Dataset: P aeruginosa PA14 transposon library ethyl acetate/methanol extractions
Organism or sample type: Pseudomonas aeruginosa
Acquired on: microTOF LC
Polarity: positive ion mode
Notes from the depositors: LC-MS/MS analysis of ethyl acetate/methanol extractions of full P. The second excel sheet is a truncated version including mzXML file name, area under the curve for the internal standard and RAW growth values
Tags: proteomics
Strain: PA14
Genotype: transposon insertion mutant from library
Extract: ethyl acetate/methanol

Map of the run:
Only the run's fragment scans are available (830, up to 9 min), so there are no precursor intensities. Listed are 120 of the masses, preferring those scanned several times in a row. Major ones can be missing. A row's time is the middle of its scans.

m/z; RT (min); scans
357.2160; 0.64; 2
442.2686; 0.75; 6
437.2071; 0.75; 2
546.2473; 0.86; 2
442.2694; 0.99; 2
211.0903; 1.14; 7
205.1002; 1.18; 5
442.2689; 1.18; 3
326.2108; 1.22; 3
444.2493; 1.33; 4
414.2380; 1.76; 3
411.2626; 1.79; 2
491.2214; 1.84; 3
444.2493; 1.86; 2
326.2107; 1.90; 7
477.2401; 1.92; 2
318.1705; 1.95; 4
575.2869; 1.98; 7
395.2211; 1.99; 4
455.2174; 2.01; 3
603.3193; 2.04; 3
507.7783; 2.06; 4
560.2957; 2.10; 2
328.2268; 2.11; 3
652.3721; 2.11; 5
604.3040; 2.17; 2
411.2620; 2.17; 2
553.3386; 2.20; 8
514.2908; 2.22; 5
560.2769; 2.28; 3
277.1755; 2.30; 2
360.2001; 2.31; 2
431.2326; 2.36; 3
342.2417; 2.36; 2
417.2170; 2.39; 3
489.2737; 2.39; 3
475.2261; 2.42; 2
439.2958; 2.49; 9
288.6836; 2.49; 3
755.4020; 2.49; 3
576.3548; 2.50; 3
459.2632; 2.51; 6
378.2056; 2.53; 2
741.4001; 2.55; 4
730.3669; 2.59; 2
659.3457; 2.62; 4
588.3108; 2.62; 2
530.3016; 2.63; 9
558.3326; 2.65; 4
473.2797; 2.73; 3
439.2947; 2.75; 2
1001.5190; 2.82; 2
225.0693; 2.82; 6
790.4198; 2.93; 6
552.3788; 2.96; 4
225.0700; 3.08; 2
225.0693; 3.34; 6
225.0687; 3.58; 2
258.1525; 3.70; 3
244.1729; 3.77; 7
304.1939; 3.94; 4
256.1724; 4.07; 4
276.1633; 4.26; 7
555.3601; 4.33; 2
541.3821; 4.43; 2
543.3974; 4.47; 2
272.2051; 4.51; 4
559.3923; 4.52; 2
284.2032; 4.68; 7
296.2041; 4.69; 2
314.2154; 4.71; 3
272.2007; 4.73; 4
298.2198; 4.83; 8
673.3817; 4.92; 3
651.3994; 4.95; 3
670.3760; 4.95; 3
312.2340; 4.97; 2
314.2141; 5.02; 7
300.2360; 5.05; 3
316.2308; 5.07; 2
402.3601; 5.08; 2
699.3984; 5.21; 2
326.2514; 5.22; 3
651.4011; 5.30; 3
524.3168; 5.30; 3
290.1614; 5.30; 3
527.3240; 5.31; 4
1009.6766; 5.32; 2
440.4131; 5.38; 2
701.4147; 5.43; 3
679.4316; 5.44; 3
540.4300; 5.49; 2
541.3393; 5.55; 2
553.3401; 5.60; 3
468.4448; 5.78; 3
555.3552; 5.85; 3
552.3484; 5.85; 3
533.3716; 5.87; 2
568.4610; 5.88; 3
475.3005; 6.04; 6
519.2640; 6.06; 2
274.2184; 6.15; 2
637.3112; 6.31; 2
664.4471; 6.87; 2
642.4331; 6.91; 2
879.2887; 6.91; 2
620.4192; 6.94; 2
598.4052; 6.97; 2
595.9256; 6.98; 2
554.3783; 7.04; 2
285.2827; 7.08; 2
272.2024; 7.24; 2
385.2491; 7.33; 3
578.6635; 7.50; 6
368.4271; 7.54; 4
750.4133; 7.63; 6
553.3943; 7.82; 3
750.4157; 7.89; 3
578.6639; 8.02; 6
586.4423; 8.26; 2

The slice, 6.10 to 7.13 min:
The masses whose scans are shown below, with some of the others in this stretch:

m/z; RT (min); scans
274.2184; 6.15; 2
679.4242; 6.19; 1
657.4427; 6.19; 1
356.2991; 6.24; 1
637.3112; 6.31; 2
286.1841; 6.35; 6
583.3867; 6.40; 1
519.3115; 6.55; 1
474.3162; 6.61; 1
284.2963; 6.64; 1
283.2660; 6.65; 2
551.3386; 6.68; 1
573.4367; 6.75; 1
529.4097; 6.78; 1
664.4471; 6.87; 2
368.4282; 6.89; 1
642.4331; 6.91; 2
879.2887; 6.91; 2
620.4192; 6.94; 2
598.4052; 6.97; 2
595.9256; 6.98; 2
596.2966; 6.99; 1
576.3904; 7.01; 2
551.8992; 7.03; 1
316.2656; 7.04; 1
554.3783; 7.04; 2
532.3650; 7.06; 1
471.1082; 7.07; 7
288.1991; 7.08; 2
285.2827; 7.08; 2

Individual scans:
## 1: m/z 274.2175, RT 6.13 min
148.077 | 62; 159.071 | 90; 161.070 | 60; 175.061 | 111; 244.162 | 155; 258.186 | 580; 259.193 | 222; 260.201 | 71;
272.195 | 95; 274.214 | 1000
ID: Ion C18H28NO+, likely [M+H]+ of C18H27NO; structure open. This scan alone may not settle the call. Estimated probability 0.85.
Chance of each structure for C18H27NO [M+H]+:
  CCc1cc2c3c(c1O)C(C)(C)CCN3CCC2(C)C, p=0.11
  5,7-ditert-butyl-2-propan-2-yl-1,3-benzoxazole, CC(C)c1nc2cc(C(C)(C)C)cc(C(C)(C)C)c2o1, p=0.11
  CC(C)(C)c1cc(C2=NCCC2)cc(C(C)(C)C)c1O (in silico), p=0.04
  not listed, p=0.74
Peaks:
  148.077 C9H10NO+ (loss of C9H18)
  258.186 C17H24NO+ (loss of CH4)
  260.201 C17H26NO+ (loss of CH2)
  274.214 C18H28NO+ precursor

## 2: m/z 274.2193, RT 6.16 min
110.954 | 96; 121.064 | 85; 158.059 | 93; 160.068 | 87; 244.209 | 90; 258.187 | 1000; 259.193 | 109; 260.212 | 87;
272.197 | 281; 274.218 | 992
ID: Ion C18H28NO+, likely [M+H]+ of C18H27NO; structure open. This scan alone may not settle the call. Estimated probability 0.83.
Chance of each structure for C18H27NO [M+H]+:
  CCc1cc2c3c(c1O)C(C)(C)CCN3CCC2(C)C, p=0.10
  5,7-ditert-butyl-2-propan-2-yl-1,3-benzoxazole, CC(C)c1nc2cc(C(C)(C)C)cc(C(C)(C)C)c2o1, p=0.10
  CC(C)(C)c1cc(C2=NCCC2)cc(C(C)(C)C)c1O (in silico), p=0.04
  not listed, p=0.76
Peaks:
  121.064 C8H9O+ (loss of C10H19N)
  244.209 C17H26N+ (loss of CH2O)
  258.187 C17H24NO+ (loss of CH4)
  274.218 C18H28NO+ precursor

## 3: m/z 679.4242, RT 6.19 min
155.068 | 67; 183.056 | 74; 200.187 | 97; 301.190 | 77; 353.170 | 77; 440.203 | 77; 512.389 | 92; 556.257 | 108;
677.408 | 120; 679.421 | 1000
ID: Ion formula probably C39H60NaO8+. This ion alone may not settle the call.

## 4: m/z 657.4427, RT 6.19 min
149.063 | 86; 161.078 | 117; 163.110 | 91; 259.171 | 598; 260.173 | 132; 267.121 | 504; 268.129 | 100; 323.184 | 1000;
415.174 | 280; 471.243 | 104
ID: Ion C39H61O8+, likely [M+H]+ of C39H60O8; structure open. This scan alone may not settle the call. Estimated probability 0.73.
Chance of each structure for C39H60O8 [M+H]+:
  CC(C)(C)c1cc(CCC(=O)OCC(CO)(CO)COC(=O)CCc2cc(C(C)(C)C)c(O)c(C(C)(C)C)c2)cc(C(C)(C)C)c1O, p=0.45
  CC(C)(C)c1cc(CCC(=O)OCC(C)(COC(=O)CCc2cc(C(C)(C)C)c(O)c(C(C)(C)C)c2)C(O)O)cc(C(C)(C)C)c1O, p=0.05
  not listed, p=0.50
Peaks:
  163.110 C11H15O+
  259.171 C17H23O2+
  267.121 C14H19O5+
  323.184 C18H27O5+
  415.174 C23H27O7+
  471.243 C27H35O7+ (loss of C12H26O)

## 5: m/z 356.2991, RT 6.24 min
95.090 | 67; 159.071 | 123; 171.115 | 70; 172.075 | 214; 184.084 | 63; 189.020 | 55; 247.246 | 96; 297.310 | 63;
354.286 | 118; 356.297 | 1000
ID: Ion formula probably C24H38NO+. This scan alone may not settle the call.

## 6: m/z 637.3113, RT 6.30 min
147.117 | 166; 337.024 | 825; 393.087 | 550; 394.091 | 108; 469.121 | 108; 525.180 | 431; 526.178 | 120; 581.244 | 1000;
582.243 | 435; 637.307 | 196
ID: Ion formula probably C33H51O8P2+. Estimated probability 0.58.
Chance of each structure for C33H50O8P2 [M+H]+:
  CC(C)(C)c1ccc(OP2(=O)OCC3(CO2)COP(=O)(Oc2ccc(C(C)(C)C)cc2C(C)(C)C)OC3)c(C(C)(C)C)c1, p=0.47
  not listed, p=0.53
Peaks:
  147.117 C11H15+
  393.087 C15H23O8P2+
  469.121 C21H27O8P2+ (loss of C12H24)
  525.180 C25H35O8P2+ (loss of C8H16)
  581.244 C29H43O8P2+ (loss of C4H8)
  637.307 C33H51O8P2+ precursor

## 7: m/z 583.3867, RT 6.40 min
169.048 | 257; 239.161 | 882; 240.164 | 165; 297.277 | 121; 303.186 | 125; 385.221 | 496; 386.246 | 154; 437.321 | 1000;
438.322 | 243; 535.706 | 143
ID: Ion C30H56NaO9+, likely [M+Na]+ of C30H56O9; structure open. This scan alone may not settle the call. Estimated probability 0.84.
Chance of each structure for C30H56O9 [M+Na]+:
  CCCCCCCCCC(CC(=O)O)OC(=O)CC(CCCCCCCCC)OC1OC(C)C(O)C(O)C1O, p=0.40
  not listed, p=0.60
Peaks:
  239.161 C12H24NaO3+
  297.277 C19H37O2+
  437.321 C24H46NaO5+ (loss of C6H10O4)

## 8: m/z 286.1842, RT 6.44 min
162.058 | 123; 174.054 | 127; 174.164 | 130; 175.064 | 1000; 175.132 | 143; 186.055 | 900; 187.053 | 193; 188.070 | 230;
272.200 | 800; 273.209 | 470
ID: Ion formula probably C18H24NO2+. This scan alone may not settle the call. Estimated probability 0.70.
Chance of each structure for C18H23NO2 [M+H]+:
  CCCCCC=CCc1c(C)c(O)c2ccccc2[n+]1[O-], p=0.20
  1-hydroxy-2-(non-1-en-1-yl)quinolin-4-one, CCCCCCCC=Cc1cc(=O)c2ccccc2n1O, p=0.05
  not listed, p=0.75
Peaks:
  174.054 C10H8NO2+ (loss of C8H16)
  186.055 C11H8NO2+ (loss of C7H16)
  188.070 C11H10NO2+ (loss of C7H14)

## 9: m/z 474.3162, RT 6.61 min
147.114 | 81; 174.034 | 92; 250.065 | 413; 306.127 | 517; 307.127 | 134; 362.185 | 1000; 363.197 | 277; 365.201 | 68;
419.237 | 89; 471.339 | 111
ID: Ion C28H45NO3P+, likely [M+H]+ of C28H44NO3P; structure open. Estimated probability 0.73.
Chance of each structure for C28H44NO3P [M+H]+:
  CC(C)(C)c1ccc(OP(N)(=O)Oc2ccc(C(C)(C)C)cc2C(C)(C)C)c(C(C)(C)C)c1 (in silico), p=0.15
  not listed, p=0.85
Peaks:
  306.127 C16H21NO3P+ (loss of C12H24)
  362.185 C20H29NO3P+ (loss of C8H16)

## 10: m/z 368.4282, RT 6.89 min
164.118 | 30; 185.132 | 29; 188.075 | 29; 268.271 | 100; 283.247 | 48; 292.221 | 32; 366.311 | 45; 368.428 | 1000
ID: Ion formula probably C25H54N+. This scan alone may not settle the call.

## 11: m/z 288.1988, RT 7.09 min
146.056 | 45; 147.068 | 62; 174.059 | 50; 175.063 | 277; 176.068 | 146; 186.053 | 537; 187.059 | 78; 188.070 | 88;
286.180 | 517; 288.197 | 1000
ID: Likely calcium adduct ion: CaC17H30N+. Estimated probability 0.56.

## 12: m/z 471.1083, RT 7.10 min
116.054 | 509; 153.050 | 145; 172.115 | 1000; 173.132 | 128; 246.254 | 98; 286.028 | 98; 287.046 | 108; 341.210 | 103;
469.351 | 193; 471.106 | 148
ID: Ion formula probably C26H16N4NaO4+. This ion alone may not settle the call. Much of the strong signal is not assigned to this ion.

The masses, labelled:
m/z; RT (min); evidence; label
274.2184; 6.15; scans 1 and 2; probably C18H27NO [M+H]+
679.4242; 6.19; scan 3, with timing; probably [M+Na]+ of the molecule that gives 657.4427 (C39H60O8)
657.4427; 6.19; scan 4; probably C39H60O8 [M+H]+
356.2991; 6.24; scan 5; tentatively C24H38NO+
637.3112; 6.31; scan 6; tentatively C33H51O8P2+
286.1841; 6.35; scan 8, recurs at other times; tentatively C18H24NO2+ (perhaps background, or a peak's tail)
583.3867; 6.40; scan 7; probably C30H56O9 [M+Na]+
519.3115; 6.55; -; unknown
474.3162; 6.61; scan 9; probably C28H44NO3P [M+H]+
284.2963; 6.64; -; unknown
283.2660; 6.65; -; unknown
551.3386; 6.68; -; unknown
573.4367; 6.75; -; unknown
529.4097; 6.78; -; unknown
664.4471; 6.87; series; probably a PEG-type polymer or detergent, one of a series with steps of C2H4O
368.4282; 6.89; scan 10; tentatively C25H54N+
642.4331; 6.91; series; probably a PEG-type polymer or detergent, one of a series with steps of C2H4O
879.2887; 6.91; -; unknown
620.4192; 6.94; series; probably a PEG-type polymer or detergent, one of a series with steps of C2H4O
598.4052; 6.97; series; probably a PEG-type polymer or detergent, one of a series with steps of C2H4O
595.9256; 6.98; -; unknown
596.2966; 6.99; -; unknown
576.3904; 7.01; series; probably a PEG-type polymer or detergent, one of a series with steps of C2H4O
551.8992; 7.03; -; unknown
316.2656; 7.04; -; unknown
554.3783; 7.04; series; probably a PEG-type polymer or detergent, one of a series with steps of C2H4O
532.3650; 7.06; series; probably a PEG-type polymer or detergent, one of a series with steps of C2H4O
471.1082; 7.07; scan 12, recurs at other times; tentatively C26H16N4NaO4+ (the spectrum may be mixed) (perhaps background, or a peak's tail)
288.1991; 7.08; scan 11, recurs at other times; probably a calcium adduct ion (perhaps background, or a peak's tail)
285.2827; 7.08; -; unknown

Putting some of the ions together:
- At 6.19 min, 2 masses probably come from one molecule, C39H60O8: 657.4427 [M+H]+ and 679.4242 [M+Na]+.